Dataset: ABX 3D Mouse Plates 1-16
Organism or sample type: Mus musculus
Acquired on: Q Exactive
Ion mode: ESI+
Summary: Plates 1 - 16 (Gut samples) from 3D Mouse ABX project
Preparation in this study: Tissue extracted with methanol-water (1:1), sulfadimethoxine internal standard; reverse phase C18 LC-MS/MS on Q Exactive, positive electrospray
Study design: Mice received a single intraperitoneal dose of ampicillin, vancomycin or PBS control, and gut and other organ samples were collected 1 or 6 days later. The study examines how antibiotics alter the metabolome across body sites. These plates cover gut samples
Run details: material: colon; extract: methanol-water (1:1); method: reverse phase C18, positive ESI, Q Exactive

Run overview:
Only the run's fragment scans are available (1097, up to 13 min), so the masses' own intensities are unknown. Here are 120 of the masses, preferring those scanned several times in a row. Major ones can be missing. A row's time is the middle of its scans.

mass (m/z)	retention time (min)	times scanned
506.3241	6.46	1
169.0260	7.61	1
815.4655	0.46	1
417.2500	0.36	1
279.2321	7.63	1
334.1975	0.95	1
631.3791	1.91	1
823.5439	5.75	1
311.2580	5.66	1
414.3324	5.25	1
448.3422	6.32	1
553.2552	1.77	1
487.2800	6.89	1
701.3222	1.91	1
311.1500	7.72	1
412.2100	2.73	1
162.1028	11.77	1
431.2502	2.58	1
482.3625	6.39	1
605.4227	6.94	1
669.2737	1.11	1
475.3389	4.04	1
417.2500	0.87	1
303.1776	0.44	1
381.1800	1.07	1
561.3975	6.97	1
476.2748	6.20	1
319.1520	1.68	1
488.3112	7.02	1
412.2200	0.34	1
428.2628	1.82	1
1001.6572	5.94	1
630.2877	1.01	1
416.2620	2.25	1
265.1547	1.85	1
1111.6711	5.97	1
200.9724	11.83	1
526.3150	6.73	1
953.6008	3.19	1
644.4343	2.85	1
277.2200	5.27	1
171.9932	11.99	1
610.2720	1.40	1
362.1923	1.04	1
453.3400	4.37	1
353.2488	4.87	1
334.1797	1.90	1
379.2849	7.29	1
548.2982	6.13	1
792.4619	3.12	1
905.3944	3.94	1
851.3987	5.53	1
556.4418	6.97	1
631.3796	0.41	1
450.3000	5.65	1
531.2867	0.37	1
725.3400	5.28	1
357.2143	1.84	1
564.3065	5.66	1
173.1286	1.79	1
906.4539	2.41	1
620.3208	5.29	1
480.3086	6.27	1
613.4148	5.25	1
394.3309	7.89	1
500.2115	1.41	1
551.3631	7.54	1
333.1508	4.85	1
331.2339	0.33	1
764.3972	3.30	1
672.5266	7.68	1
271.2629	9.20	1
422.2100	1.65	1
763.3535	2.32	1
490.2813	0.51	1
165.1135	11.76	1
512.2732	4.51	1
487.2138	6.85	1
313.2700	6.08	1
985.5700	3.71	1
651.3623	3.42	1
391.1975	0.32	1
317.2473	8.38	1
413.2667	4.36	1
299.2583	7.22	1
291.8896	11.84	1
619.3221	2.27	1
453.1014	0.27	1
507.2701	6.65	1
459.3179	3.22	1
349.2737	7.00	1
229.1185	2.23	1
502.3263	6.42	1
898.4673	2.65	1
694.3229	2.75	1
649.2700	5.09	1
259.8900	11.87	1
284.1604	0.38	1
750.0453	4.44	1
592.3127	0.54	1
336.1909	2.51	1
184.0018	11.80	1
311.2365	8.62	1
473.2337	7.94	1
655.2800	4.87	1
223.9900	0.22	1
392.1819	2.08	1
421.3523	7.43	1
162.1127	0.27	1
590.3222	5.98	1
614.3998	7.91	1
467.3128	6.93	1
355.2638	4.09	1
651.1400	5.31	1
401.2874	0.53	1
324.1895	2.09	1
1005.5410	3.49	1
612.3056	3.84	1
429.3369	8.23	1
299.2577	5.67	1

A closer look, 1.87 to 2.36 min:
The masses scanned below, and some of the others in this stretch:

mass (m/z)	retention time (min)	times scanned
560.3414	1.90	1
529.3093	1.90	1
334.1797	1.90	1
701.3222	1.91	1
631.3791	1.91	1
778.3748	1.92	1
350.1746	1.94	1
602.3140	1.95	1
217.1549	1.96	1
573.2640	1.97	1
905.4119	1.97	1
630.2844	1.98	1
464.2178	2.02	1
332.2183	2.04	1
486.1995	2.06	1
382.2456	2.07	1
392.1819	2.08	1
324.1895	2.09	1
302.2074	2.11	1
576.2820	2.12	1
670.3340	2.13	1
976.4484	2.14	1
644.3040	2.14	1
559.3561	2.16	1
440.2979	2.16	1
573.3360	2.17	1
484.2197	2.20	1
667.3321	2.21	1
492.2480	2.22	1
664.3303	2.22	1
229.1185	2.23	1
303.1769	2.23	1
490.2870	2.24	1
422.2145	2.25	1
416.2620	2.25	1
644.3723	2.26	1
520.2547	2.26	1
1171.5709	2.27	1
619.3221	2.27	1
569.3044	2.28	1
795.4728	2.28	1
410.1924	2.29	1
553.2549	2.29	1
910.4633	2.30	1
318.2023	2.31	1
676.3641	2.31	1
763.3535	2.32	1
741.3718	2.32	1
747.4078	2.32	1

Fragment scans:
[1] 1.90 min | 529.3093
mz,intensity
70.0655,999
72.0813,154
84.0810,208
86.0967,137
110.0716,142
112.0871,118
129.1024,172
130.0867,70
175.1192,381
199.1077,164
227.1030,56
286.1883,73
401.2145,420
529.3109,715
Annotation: C22H41N8O7+; most likely C22H40N8O7 as [M+H]+. No structure assigned. Estimated probability 0.92. Class: Polypeptides.
Chance of each structure for C22H40N8O7 [M+H]+: N=C(N)NCCCC(NC(=O)C(CCC(=O)O)NC(=O)C1CCCN1)C(=O)NC(CCCCN)C(=O)O (in silico), p=7%; N=C(N)NCCCC(N)C(=O)N1CCCC1C(=O)NC(CCC(=O)O)C(=O)NC(CCCCN)C(=O)O (in silico), p=3%; N=C(N)NCCCC(NC(=O)C(CCC(=O)O)NC(=O)C1CCCN1C(=O)C(N)CCCCN)C(=O)O (in silico), p=3%; something else, p=87%
Peaks: 70.0655 C4H8N+; 72.0813 C4H10N+; 84.0810 C5H10N+; 86.0967 C5H12N+; 110.0716 C5H8N3+; 112.0871 C5H10N3+; 129.1024 C6H13N2O+; 130.0867 C6H12NO2+; 175.1192 C6H15N4O2+; 199.1077 C9H15N2O3+; 227.1030 C10H15N2O4+; 286.1883 C12H24N5O3+; 401.2145 C16H29N6O6+ (loss of C6H12N2O); 529.3109 C22H41N8O7+ (precursor)

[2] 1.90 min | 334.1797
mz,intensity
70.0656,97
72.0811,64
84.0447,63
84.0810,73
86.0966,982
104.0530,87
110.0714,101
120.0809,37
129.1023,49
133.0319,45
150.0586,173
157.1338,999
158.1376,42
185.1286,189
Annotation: C14H28N3O4S+; most likely C14H27N3O4S as [M+H]+. No structure assigned. Estimated probability 0.99.
Peaks: 70.0656 C4H8N+; 72.0811 C4H10N+; 84.0447 C4H6NO+; 84.0810 C5H10N+; 86.0966 C5H12N+; 104.0530 C4H10NS+; 110.0714 C5H8N3+; 129.1023 C6H13N2O+; 133.0319 C5H9O2S+; 150.0586 C5H12NO2S+ (loss of C9H16N2O2); 157.1338 C8H17N2O+ (loss of C6H11NO3S); 185.1286 C9H17N2O2+ (loss of C5H11NO2S)

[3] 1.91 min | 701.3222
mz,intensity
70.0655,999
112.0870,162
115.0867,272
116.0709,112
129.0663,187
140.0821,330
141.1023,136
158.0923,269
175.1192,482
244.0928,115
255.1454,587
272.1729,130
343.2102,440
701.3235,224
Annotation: C27H45N10O12+; most likely C27H44N10O12 as [M+H]+. No structure assigned. Estimated probability 0.94.
Chance of each structure for C27H44N10O12 [M+H]+: CC(N)C(=O)NCC(=O)NC(CC(=O)O)C(=O)NC(CC(=O)O)C(=O)NC(C)C(=O)N1CCCC1C(=O)NC(CCCN=C(N)N)C(=O)O, p=18%; something else, p=82%
Peaks: 70.0655 C4H8N+; 112.0870 C5H10N3+; 115.0867 C5H11N2O+; 116.0709 C5H10NO2+; 129.0663 C5H9N2O2+; 140.0821 C6H10N3O+; 141.1023 C7H13N2O+; 158.0923 C6H12N3O2+; 175.1192 C6H15N4O2+; 244.0928 C9H14N3O5+; 255.1454 C11H19N4O3+; 272.1729 C11H22N5O3+; 701.3235 C27H45N10O12+ (precursor)

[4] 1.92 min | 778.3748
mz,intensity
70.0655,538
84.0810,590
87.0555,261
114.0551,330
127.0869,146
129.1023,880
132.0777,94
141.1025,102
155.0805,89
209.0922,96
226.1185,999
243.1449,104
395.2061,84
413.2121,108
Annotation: Fragments with one fitting formula: 141.1025 C7H13N2O+, 129.1023 C6H13N2O+, 127.0869 C6H11N2O+, 114.0551 C5H8NO2+, 87.0555 C3H7N2O+, 84.0810 C5H10N+, 70.0655 C4H8N+. Formula: undetermined. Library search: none.

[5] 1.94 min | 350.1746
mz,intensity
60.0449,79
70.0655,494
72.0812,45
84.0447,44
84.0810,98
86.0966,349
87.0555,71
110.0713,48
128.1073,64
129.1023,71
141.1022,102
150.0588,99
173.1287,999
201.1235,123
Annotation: C14H28N3O5S+; most likely C14H27N3O5S as [M+H]+. No structure assigned. Estimated probability 0.99. Class: Carboxylic acids and derivatives.
Peaks: 60.0449 C2H6NO+; 70.0655 C4H8N+; 72.0812 C4H10N+; 84.0447 C4H6NO+; 84.0810 C5H10N+; 86.0966 C5H12N+; 87.0555 C3H7N2O+; 110.0713 C5H8N3+; 128.1073 C7H14NO+; 129.1023 C6H13N2O+; 141.1022 C7H13N2O+; 150.0588 C5H12NO2S+; 173.1287 C8H17N2O2+ (loss of C6H11NO3S); 201.1235 C9H17N2O3+ (loss of C5H11NO2S)

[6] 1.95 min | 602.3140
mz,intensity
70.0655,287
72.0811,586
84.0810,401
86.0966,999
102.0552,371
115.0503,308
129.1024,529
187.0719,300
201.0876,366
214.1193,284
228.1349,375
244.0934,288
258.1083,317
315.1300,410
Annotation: C25H44N7O10+; most likely C25H43N7O10 as [M+H]+. No structure assigned. This scan alone may not settle the call. Estimated probability 0.82.
Peaks: 70.0655 C4H8N+; 72.0811 C4H10N+; 84.0810 C5H10N+; 86.0966 C5H12N+; 102.0552 C4H8NO2+; 115.0503 C4H7N2O2+; 129.1024 C6H13N2O+; 187.0719 C7H11N2O4+; 201.0876 C8H13N2O4+; 214.1193 C9H16N3O3+; 228.1349 C10H18N3O3+; 244.0934 C9H14N3O5+; 258.1083 C10H16N3O5+

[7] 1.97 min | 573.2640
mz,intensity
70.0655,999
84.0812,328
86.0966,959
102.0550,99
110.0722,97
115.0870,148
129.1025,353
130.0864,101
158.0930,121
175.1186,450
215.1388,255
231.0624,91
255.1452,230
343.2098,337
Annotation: Fragments with one fitting formula: 158.0930 C6H12N3O2+, 130.0864 C6H12NO2+, 129.1025 C6H13N2O+, 115.0870 C5H11N2O+, 102.0550 C4H8NO2+, 86.0966 C5H12N+, 84.0812 C5H10N+, 70.0655 C4H8N+. Formula: undetermined. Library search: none.

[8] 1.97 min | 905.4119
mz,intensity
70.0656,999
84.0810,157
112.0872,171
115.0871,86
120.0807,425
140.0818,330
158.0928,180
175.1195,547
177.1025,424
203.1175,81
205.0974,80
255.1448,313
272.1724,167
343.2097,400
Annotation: Fragments with one fitting formula: 158.0928 C6H12N3O2+, 140.0818 C6H10N3O+, 120.0807 C8H10N+, 115.0871 C5H11N2O+, 112.0872 C5H10N3+, 84.0810 C5H10N+, 70.0656 C4H8N+. Formula: undetermined. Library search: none.

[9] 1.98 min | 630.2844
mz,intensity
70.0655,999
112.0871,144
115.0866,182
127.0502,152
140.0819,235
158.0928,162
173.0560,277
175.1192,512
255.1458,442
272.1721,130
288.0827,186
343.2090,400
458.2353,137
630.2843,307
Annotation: C24H40N9O11+; most likely C24H39N9O11 as [M+H]+. No structure assigned. Estimated probability 0.81.
Peaks: 70.0655 C4H8N+; 112.0871 C5H10N3+; 115.0866 C5H11N2O+; 127.0502 C5H7N2O2+; 140.0819 C6H10N3O+; 158.0928 C6H12N3O2+; 173.0560 C6H9N2O4+; 175.1192 C6H15N4O2+; 255.1458 C11H19N4O3+; 272.1721 C11H22N5O3+; 288.0827 C10H14N3O7+; 630.2843 C24H40N9O11+ (precursor)

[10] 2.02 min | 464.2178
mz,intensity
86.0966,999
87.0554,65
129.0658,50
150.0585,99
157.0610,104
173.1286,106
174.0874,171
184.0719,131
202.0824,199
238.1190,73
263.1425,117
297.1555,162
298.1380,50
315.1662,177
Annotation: C18H34N5O7S+; most likely C18H33N5O7S as [M+H]+. No structure assigned. Estimated probability 0.85. Class: Polypeptides.
Chance of each structure for C18H33N5O7S [M+H]+: CCC(C)C(NC(=O)C(CO)NC(=O)C(N)CC(N)=O)C(=O)NC(CCSC)C(=O)O (in silico), p=10%; CSCCC(NC(=O)C(CC(C)C)NC(=O)C(CO)NC(=O)C(N)CC(N)=O)C(=O)O (in silico), p=6%; something else, p=84%
Peaks: 86.0966 C5H12N+; 87.0554 C3H7N2O+; 129.0658 C5H9N2O2+; 150.0585 C5H12NO2S+; 157.0610 C6H9N2O3+; 173.1286 C8H17N2O2+; 174.0874 C6H12N3O3+; 184.0719 C7H10N3O3+; 202.0824 C7H12N3O4+; 238.1190 C11H16N3O3+; 263.1425 C11H23N2O3S+; 297.1555 C13H21N4O4+ (loss of C5H13NO3S); 298.1380 C17H20N3S+; 315.1662 C13H23N4O5+ (loss of C5H11NO2S)

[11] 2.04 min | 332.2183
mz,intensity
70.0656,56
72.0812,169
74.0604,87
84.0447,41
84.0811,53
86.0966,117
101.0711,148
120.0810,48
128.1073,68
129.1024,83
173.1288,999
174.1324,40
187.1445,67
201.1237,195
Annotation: C15H30N3O5+; most likely C15H29N3O5 as [M+H]+. No structure assigned. Estimated probability 0.98.
Chance of each structure for C15H29N3O5 [M+H]+: Thr-Val-Leu, CC(C)CC(NC(=O)C(NC(=O)C(N)C(C)O)C(C)C)C(=O)O, p=20%; Thr-Val-Ile, CCC(C)C(NC(=O)C(NC(=O)C(N)C(C)O)C(C)C)C(=O)O, p=14%; something else, p=66%
Peaks: 70.0656 C4H8N+; 72.0812 C4H10N+; 74.0604 C3H8NO+; 84.0447 C4H6NO+; 84.0811 C5H10N+; 86.0966 C5H12N+; 101.0711 C4H9N2O+; 120.0810 C8H10N+; 128.1073 C7H14NO+; 129.1024 C6H13N2O+; 173.1288 C8H17N2O2+ (loss of C7H13NO3); 187.1445 C9H19N2O2+ (loss of C6H11NO3); 201.1237 C9H17N2O3+ (loss of C6H13NO2)

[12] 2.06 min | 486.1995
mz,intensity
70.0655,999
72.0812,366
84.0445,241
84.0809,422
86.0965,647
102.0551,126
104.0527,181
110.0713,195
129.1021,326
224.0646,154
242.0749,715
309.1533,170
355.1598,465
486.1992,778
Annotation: Comes out with scan 10, and together they fit one molecule, C18H33N5O7S, as [M+H]+ there and [M+Na]+ here. The ion is then C18H33N5NaO7S+.
Peaks: 70.0655 C4H8N+; 72.0812 C4H10N+; 84.0445 C4H6NO+; 84.0809 C5H10N+; 86.0965 C5H12N+; 102.0551 C4H8NO2+; 104.0527 C4H10NS+; 110.0713 C5H8N3+; 129.1021 C6H13N2O+; 224.0646 C7H11N3NaO4+; 355.1598 C13H24N4NaO6+ (loss of C5H9NOS); 486.1992 C18H33N5NaO7S+ (precursor)

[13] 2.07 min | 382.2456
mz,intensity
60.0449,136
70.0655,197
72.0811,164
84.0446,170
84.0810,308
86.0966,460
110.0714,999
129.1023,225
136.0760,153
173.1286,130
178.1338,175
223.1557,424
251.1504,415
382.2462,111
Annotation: [M+H]+ of C18H31N5O4; a weak lead is CCC(C)C(NC(=O)C(Cc1cnc[nH]1)NC(=O)C(N)CC(C)C)C(=O)O or something close to it. Estimated probability 0.52. Class: Polypeptides.
Peaks: 60.0449 C2H6NO+; 70.0655 C4H8N+; 72.0811 C4H10N+; 84.0446 C4H6NO+; 84.0810 C5H10N+; 86.0966 C5H12N+; 110.0714 C5H8N3+; 129.1023 C6H13N2O+; 136.0760 C8H10NO+; 173.1286 C8H17N2O2+; 178.1338 C10H16N3+; 223.1557 C11H19N4O+ (loss of C7H13NO3); 251.1504 C12H19N4O2+ (loss of C6H13NO2); 382.2462 C18H32N5O4+ (precursor)

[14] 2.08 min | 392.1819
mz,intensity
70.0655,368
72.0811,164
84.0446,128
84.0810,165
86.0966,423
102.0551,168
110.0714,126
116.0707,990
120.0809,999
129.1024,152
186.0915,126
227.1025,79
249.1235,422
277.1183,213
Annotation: [M+H]+ of C19H25N3O6; probably Phe-Glu-Pro, NC(Cc1ccccc1)C(=O)NC(CCC(=O)O)C(=O)N1CCCC1C(=O)O or a near isomer. Estimated probability 0.78. Class: Carboxylic acids and derivatives.
Peaks: 70.0655 C4H8N+; 72.0811 C4H10N+; 84.0446 C4H6NO+; 84.0810 C5H10N+; 86.0966 C5H12N+; 102.0551 C4H8NO2+; 110.0714 C5H8N3+; 116.0707 C5H10NO2+; 120.0809 C8H10N+; 129.1024 C6H13N2O+; 186.0915 C12H12NO+; 227.1025 C10H15N2O4+ (loss of C9H11NO2); 249.1235 C13H17N2O3+ (loss of C6H9NO3); 277.1183 C14H17N2O4+ (loss of C5H9NO2)

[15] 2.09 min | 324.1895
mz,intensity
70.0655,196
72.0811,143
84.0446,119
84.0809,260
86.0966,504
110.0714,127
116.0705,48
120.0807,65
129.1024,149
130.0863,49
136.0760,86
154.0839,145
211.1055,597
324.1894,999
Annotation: C14H27N3NaO4+; most likely C14H27N3O4 as [M+Na]+. No structure assigned. Estimated probability 0.80.
Peaks: 70.0655 C4H8N+; 72.0811 C4H10N+; 84.0446 C4H6NO+; 84.0809 C5H10N+; 86.0966 C5H12N+; 110.0714 C5H8N3+; 116.0705 C5H10NO2+; 120.0807 C8H10N+; 129.1024 C6H13N2O+ (loss of C8H14NNaO3); 130.0863 C6H12NO2+ (loss of C8H15N2NaO2); 136.0760 C8H10NO+; 154.0839 C6H13NNaO2+ (loss of C8H14N2O2); 211.1055 C8H16N2NaO3+ (loss of C6H11NO); 324.1894 C14H27N3NaO4+ (precursor)

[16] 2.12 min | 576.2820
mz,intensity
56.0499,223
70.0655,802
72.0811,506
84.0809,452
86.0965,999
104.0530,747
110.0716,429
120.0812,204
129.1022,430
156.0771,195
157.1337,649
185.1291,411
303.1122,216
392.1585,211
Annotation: Ion formula probably C23H42N7O8S+. Estimated probability 0.69.
Peaks: 56.0499 C3H6N+; 70.0655 C4H8N+; 72.0811 C4H10N+; 84.0809 C5H10N+; 86.0965 C5H12N+; 104.0530 C4H10NS+; 110.0716 C5H8N3+; 120.0812 C8H10N+; 129.1022 C6H13N2O+; 156.0771 C6H10N3O2+; 157.1337 C8H17N2O+; 185.1291 C9H17N2O2+

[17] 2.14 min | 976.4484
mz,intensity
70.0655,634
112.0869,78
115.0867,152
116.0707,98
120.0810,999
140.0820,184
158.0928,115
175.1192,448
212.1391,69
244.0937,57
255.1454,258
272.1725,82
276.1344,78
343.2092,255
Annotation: [M+H]+ of C41H61N13O15; a weak lead is CC(N)C(=O)NCC(=O)NC(Cc1ccccc1)C(=O)NC(C)C(=O)NCC(=O)NC(CC(=O)O)C(=O)NC(CC(=O)O)C(=O)NC(C)C(=O)N1CCCC1C(=O)NC(CCCN=C(N)N)C(=O)O or something close to it. Estimated probability 0.51.
Chance of each structure for C41H61N13O15 [M+H]+: CC(N)C(=O)NCC(=O)NC(Cc1ccccc1)C(=O)NC(C)C(=O)NCC(=O)NC(CC(=O)O)C(=O)NC(CC(=O)O)C(=O)NC(C)C(=O)N1CCCC1C(=O)NC(CCCN=C(N)N)C(=O)O, p=29%; something else, p=71%
Peaks: 70.0655 C4H8N+; 112.0869 C5H10N3+; 115.0867 C5H11N2O+; 116.0707 C5H10NO2+; 120.0810 C8H10N+; 140.0820 C6H10N3O+; 158.0928 C6H12N3O2+; 175.1192 C6H15N4O2+; 212.1391 C10H18N3O2+; 255.1454 C11H19N4O3+; 272.1725 C11H22N5O3+; 276.1344 C14H18N3O3+

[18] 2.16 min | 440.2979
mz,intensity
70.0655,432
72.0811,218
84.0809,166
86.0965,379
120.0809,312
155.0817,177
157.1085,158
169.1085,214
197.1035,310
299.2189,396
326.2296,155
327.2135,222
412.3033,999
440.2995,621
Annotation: Ion formula probably C20H38N7O4+. This ion alone may not settle the call. Estimated probability 0.72.
Peaks: 70.0655 C4H8N+; 72.0811 C4H10N+; 84.0809 C5H10N+; 86.0965 C5H12N+; 120.0809 C8H10N+; 155.0817 C7H11N2O2+; 157.1085 C6H13N4O+; 169.1085 C7H13N4O+; 197.1035 C8H13N4O2+; 299.2189 C13H27N6O2+ (loss of C7H11NO2); 326.2296 C14H28N7O2+ (loss of C6H10O2); 327.2135 C14H27N6O3+ (loss of C6H11NO); 412.3033 C19H38N7O3+ (loss of CO); 440.2995 C20H38N7O4+ (precursor)

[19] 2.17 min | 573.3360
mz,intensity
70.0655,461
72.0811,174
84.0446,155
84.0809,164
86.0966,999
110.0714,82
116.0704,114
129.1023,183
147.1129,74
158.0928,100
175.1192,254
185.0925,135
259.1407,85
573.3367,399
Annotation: Ion formula probably C24H45N8O8+. Estimated probability 0.64.
Peaks: 70.0655 C4H8N+; 72.0811 C4H10N+; 84.0446 C4H6NO+; 84.0809 C5H10N+; 86.0966 C5H12N+; 110.0714 C5H8N3+; 116.0704 C5H10NO2+; 129.1023 C6H13N2O+; 147.1129 C6H15N2O2+; 158.0928 C6H12N3O2+; 175.1192 C6H15N4O2+; 185.0925 C8H13N2O3+; 259.1407 C10H19N4O4+; 573.3367 C24H45N8O8+ (precursor)

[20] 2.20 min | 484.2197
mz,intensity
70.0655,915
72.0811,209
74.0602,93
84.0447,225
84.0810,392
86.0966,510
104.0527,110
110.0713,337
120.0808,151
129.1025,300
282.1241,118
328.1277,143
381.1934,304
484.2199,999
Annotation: Fragments with one fitting formula: 129.1025 C6H13N2O+, 120.0808 C8H10N+, 110.0713 C5H8N3+, 86.0966 C5H12N+, 84.0810 C5H10N+, 84.0447 C4H6NO+, 74.0602 C3H8NO+, 72.0811 C4H10N+, 70.0655 C4H8N+. Ranked ion formulas (unconfirmed): C24H30N5O6+ 0.21. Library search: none.

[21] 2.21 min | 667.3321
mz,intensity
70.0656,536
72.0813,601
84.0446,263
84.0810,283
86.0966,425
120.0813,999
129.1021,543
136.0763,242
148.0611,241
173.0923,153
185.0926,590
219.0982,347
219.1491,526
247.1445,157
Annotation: C30H47N6O11+; most likely C30H46N6O11 as [M+H]+. No structure assigned. Estimated probability 0.90.
Chance of each structure for C30H46N6O11 [M+H]+: CC(NC(=O)C(NC(=O)C(NC(=O)C(NC(=O)C(N)Cc1ccccc1)C(C)C)C(C)O)C(C)O)C(=O)NC(CCC(=O)O)C(=O)O (in silico), p=17%; something else, p=83%
Peaks: 70.0656 C4H8N+; 72.0813 C4H10N+; 84.0446 C4H6NO+; 84.0810 C5H10N+; 86.0966 C5H12N+; 120.0813 C8H10N+; 129.1021 C6H13N2O+; 136.0763 C8H10NO+; 173.0923 C7H13N2O3+; 185.0926 C8H13N2O3+; 219.1491 C13H19N2O+; 247.1445 C14H19N2O2+

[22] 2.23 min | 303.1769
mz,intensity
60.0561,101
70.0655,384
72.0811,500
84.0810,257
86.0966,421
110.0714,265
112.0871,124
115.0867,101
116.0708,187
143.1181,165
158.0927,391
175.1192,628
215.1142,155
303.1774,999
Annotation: Ion formula probably C11H23N6O4+. Estimated probability 0.55.
Peaks: 70.0655 C4H8N+; 72.0811 C4H10N+; 84.0810 C5H10N+; 86.0966 C5H12N+; 110.0714 C5H8N3+ (loss of C6H15N3O4); 112.0871 C5H10N3+ (loss of C6H13N3O4); 115.0867 C5H11N2O+ (loss of C6H12N4O3); 116.0708 C5H10NO2+ (loss of C6H13N5O2); 143.1181 C7H15N2O+ (loss of C4H8N4O3); 158.0927 C6H12N3O2+ (loss of C5H11N3O2); 175.1192 C6H15N4O2+ (loss of C5H8N2O2); 215.1142 C8H15N4O3+ (loss of C3H8N2O); 303.1774 C11H23N6O4+ (precursor)

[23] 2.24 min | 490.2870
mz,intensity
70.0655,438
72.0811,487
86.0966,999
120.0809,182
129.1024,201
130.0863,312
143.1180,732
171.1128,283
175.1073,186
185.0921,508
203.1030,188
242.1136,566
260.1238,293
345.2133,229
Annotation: C21H40N5O8+; most likely C21H39N5O8 as [M+H]+. No structure assigned. Estimated probability 0.89.
Peaks: 70.0655 C4H8N+; 72.0811 C4H10N+; 86.0966 C5H12N+; 120.0809 C8H10N+; 129.1024 C6H13N2O+; 130.0863 C6H12NO2+; 143.1180 C7H15N2O+; 171.1128 C8H15N2O2+; 175.1073 C7H15N2O3+; 185.0921 C8H13N2O3+; 203.1030 C8H15N2O4+; 242.1136 C10H16N3O4+; 260.1238 C10H18N3O5+; 345.2133 C15H29N4O5+ (loss of C6H11NO3)

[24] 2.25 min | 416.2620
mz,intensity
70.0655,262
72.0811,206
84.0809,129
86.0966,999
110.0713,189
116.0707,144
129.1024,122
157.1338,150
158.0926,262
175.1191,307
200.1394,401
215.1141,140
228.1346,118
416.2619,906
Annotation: Fragments with one fitting formula: 158.0926 C6H12N3O2+, 157.1338 C8H17N2O+, 129.1024 C6H13N2O+, 116.0707 C5H10NO2+, 110.0713 C5H8N3+, 86.0966 C5H12N+, 84.0809 C5H10N+, 72.0811 C4H10N+, 70.0655 C4H8N+. Ranked ion formulas (unconfirmed): C17H34N7O5+ 0.34. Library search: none.

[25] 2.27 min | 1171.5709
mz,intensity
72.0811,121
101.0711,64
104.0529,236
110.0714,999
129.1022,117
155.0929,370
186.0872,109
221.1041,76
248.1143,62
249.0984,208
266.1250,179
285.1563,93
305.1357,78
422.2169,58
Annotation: Fragments with one fitting formula: 155.0929 C6H11N4O+, 129.1022 C6H13N2O+, 110.0714 C5H8N3+, 101.0711 C4H9N2O+, 72.0811 C4H10N+. Formula: undetermined. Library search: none.

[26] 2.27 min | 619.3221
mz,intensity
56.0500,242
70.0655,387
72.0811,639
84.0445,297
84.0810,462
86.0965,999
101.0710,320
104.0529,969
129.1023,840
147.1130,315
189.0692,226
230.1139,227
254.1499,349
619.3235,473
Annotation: C25H47N8O8S+; most likely C25H46N8O8S as [M+H]+. No structure assigned. Estimated probability 0.92. Class: Polypeptides.
Peaks: 56.0500 C3H6N+; 70.0655 C4H8N+; 72.0811 C4H10N+; 84.0445 C4H6NO+; 84.0810 C5H10N+; 86.0965 C5H12N+; 101.0710 C4H9N2O+; 104.0529 C4H10NS+; 129.1023 C6H13N2O+; 147.1130 C6H15N2O2+; 189.0692 C7H13N2O2S+; 230.1139 C9H16N3O4+; 254.1499 C12H20N3O3+; 619.3235 C25H47N8O8S+ (precursor)

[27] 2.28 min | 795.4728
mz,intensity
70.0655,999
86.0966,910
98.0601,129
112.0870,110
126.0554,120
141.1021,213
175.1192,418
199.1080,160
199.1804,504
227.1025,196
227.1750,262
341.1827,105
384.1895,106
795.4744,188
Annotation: Ion formula probably C36H63N10O10+. This ion alone may not settle the call. Estimated probability 0.61.
Peaks: 70.0655 C4H8N+; 86.0966 C5H12N+; 98.0601 C5H8NO+; 112.0870 C5H10N3+; 126.0554 C6H8NO2+; 141.1021 C7H13N2O+; 175.1192 C6H15N4O2+; 199.1080 C9H15N2O3+; 199.1804 C11H23N2O+; 227.1025 C10H15N2O4+; 227.1750 C12H23N2O2+; 795.4744 C36H63N10O10+ (precursor)

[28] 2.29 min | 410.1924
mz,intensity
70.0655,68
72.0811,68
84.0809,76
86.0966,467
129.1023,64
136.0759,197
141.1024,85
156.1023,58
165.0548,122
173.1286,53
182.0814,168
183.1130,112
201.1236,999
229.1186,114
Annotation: [M+H]+ of C19H27N3O7; a weak lead is Asp-Ile-Tyr, CCC(C)C(NC(=O)C(N)CC(=O)O)C(=O)NC(Cc1ccc(O)cc1)C(=O)O or something close to it. Estimated probability 0.52. Class: Polypeptides.
Chance of each structure for C19H27N3O7 [M+H]+: Asp-Ile-Tyr, CCC(C)C(NC(=O)C(N)CC(=O)O)C(=O)NC(Cc1ccc(O)cc1)C(=O)O, p=32%; Asp-Leu-Tyr, CC(C)CC(NC(=O)C(N)CC(=O)O)C(=O)NC(Cc1ccc(O)cc1)C(=O)O, p=8%; something else, p=60%
Peaks: 70.0655 C4H8N+; 72.0811 C4H10N+; 84.0809 C5H10N+; 86.0966 C5H12N+; 129.1023 C6H13N2O+; 136.0759 C8H10NO+; 141.1024 C7H13N2O+; 156.1023 C8H14NO2+; 165.0548 C9H9O3+; 173.1286 C8H17N2O2+; 182.0814 C9H12NO3+; 183.1130 C9H15N2O2+; 201.1236 C9H17N2O3+; 229.1186 C10H17N2O4+ (loss of C9H11NO3)

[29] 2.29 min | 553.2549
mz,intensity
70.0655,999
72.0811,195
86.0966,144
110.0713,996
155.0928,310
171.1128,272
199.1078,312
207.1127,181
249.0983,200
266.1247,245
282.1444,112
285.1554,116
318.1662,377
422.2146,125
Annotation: Ion formula probably C23H37N8O6S+. Estimated probability 0.83.
Peaks: 70.0655 C4H8N+; 72.0811 C4H10N+; 86.0966 C5H12N+; 110.0713 C5H8N3+; 155.0928 C6H11N4O+; 171.1128 C8H15N2O2+; 207.1127 C11H15N2O2+; 249.0983 C11H13N4O3+; 266.1247 C11H16N5O3+; 282.1444 C13H20N3O4+; 285.1554 C12H21N4O4+; 318.1662 C13H24N3O6+; 422.2146 C18H28N7O5+ (loss of C5H9NOS)

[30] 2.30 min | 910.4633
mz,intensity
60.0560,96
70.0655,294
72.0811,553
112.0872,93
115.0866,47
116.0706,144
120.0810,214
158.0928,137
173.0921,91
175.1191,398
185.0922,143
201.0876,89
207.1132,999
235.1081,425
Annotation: C39H64N11O14+; most likely C39H63N11O14 as [M+H]+. No structure assigned. Estimated probability 0.82. Class: Polypeptides.
Peaks: 70.0655 C4H8N+; 72.0811 C4H10N+; 112.0872 C5H10N3+; 115.0866 C5H11N2O+; 116.0706 C5H10NO2+; 120.0810 C8H10N+; 158.0928 C6H12N3O2+; 173.0921 C7H13N2O3+; 175.1191 C6H15N4O2+; 185.0922 C8H13N2O3+; 207.1132 C11H15N2O2+; 235.1081 C12H15N2O3+

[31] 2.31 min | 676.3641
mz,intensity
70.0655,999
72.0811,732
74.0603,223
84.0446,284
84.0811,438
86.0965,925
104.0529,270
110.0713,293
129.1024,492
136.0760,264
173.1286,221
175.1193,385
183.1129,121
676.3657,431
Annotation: Fragments with one fitting formula: 173.1286 C8H17N2O2+, 136.0760 C8H10NO+, 129.1024 C6H13N2O+, 110.0713 C5H8N3+, 86.0965 C5H12N+, 84.0811 C5H10N+, 84.0446 C4H6NO+, 74.0603 C3H8NO+, 72.0811 C4H10N+, 70.0655 C4H8N+. Formula: undetermined. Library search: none.

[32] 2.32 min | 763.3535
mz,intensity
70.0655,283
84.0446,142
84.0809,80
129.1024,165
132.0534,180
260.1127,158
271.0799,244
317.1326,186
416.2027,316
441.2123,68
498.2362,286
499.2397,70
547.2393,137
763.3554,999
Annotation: C31H52N10NaO9S+; most likely C31H52N10O9S as [M+Na]+. No structure assigned. Estimated probability 0.75. Class: Carboxylic acids and derivatives. This ion alone may not settle the call.
Peaks: 70.0655 C4H8N+; 84.0446 C4H6NO+; 84.0809 C5H10N+; 129.1024 C6H13N2O+; 132.0534 C5H7N3Na+; 763.3554 C31H52N10NaO9S+ (precursor)

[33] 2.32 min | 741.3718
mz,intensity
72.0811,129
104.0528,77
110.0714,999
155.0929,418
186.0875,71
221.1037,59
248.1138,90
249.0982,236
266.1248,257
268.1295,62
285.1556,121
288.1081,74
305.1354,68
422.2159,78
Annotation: Comes out with scan 32, and together they fit one molecule, C31H52N10O9S, as [M+Na]+ there and [M+H]+ here. That would make the ion C31H53N10O9S+.
Peaks: 72.0811 C4H10N+; 104.0528 C4H10NS+; 110.0714 C5H8N3+; 155.0929 C6H11N4O+; 186.0875 C7H12N3O3+

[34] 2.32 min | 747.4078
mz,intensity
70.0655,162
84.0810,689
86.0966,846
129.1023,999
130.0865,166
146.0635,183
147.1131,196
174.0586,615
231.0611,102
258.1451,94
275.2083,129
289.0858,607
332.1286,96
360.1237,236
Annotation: Ion formula probably C32H59N8O10S+. Estimated probability 0.77. Class: Polypeptides.
Peaks: 70.0655 C4H8N+; 84.0810 C5H10N+; 86.0966 C5H12N+; 129.1023 C6H13N2O+; 130.0865 C6H12NO2+; 146.0635 C6H12NOS+; 147.1131 C6H15N2O2+; 174.0586 C7H12NO2S+; 231.0611 C8H11N2O6+; 258.1451 C11H20N3O4+; 275.2083 C12H27N4O3+

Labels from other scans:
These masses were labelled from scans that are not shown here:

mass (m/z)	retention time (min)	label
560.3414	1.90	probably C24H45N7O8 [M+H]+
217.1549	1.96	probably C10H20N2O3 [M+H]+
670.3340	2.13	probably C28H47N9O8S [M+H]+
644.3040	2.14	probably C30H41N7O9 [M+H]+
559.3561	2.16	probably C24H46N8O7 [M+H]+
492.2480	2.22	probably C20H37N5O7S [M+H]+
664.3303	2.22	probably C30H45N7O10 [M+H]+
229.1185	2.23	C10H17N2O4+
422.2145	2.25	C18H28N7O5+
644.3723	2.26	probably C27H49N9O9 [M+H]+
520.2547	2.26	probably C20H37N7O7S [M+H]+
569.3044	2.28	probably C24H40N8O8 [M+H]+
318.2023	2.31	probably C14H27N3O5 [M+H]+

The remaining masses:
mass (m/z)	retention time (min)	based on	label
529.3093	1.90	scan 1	probably C22H40N8O7 [M+H]+
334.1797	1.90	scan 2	probably C14H27N3O4S [M+H]+
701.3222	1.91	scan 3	probably C27H44N10O12 [M+H]+
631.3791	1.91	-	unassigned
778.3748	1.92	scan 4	unassigned
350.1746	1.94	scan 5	probably C14H27N3O5S [M+H]+
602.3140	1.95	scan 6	probably C25H43N7O10 [M+H]+
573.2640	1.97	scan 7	unassigned
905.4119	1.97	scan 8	unassigned
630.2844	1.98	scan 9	probably C24H39N9O11 [M+H]+
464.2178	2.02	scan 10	probably C18H33N5O7S [M+H]+
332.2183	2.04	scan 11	probably C15H29N3O5 [M+H]+
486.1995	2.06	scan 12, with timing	probably [M+Na]+ of the molecule that gives 464.2178 (C18H33N5O7S)
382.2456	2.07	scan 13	tentatively CCC(C)C(NC(=O)C(Cc1cnc[nH]1)NC(=O)C(N)CC(C)C)C(=O)O or an isomer, C18H31N5O4 [M+H]+
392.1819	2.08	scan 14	likely Phe-Glu-Pro or an isomer, C19H25N3O6 [M+H]+
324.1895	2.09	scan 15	probably C14H27N3O4 [M+Na]+
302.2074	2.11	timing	probably [M+H]+ of the molecule that gives 324.1895 (C14H27N3O4)
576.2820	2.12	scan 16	tentatively C23H42N7O8S+
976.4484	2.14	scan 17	tentatively CC(N)C(=O)NCC(=O)NC(Cc1ccccc1)C(=O)NC(C)C(=O)NCC(=O)NC(CC(=O)O)C(=O)NC(CC(=O)O)C(=O)NC(C)C(=O)N1CCCC1C(=O)NC(CCCN=C(N)N)C(=O)O or an isomer, C41H61N13O15 [M+H]+
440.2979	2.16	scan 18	tentatively C20H38N7O4+
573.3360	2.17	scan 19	tentatively C24H45N8O8+
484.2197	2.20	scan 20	unassigned
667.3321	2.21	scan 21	probably C30H46N6O11 [M+H]+
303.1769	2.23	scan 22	tentatively C11H23N6O4+
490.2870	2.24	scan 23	probably C21H39N5O8 [M+H]+
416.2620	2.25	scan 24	unassigned
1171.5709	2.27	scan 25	unassigned
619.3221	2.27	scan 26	probably C25H46N8O8S [M+H]+
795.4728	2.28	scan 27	tentatively C36H63N10O10+
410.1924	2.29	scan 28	tentatively Asp-Ile-Tyr or an isomer, C19H27N3O7 [M+H]+
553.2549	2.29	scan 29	tentatively C23H37N8O6S+
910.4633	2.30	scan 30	probably C39H63N11O14 [M+H]+
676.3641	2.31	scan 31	unassigned
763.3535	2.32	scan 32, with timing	probably [M+Na]+ of the molecule that gives 741.3718 (C31H52N10O9S)
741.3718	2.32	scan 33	probably C31H52N10O9S [M+H]+
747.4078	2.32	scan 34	tentatively C32H59N8O10S+

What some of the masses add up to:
- At 2.02 min, 2 masses probably come from one molecule, C18H33N5O7S: 464.2178 [M+H]+ and 486.1995 [M+Na]+.
- At 2.09 min, 2 masses probably come from one molecule, C14H27N3O4: 324.1895 [M+Na]+ and 302.2074 [M+H]+.
- At 2.32 min, 2 masses probably come from one molecule, C31H52N10O9S: 741.3718 [M+H]+ and 763.3535 [M+Na]+.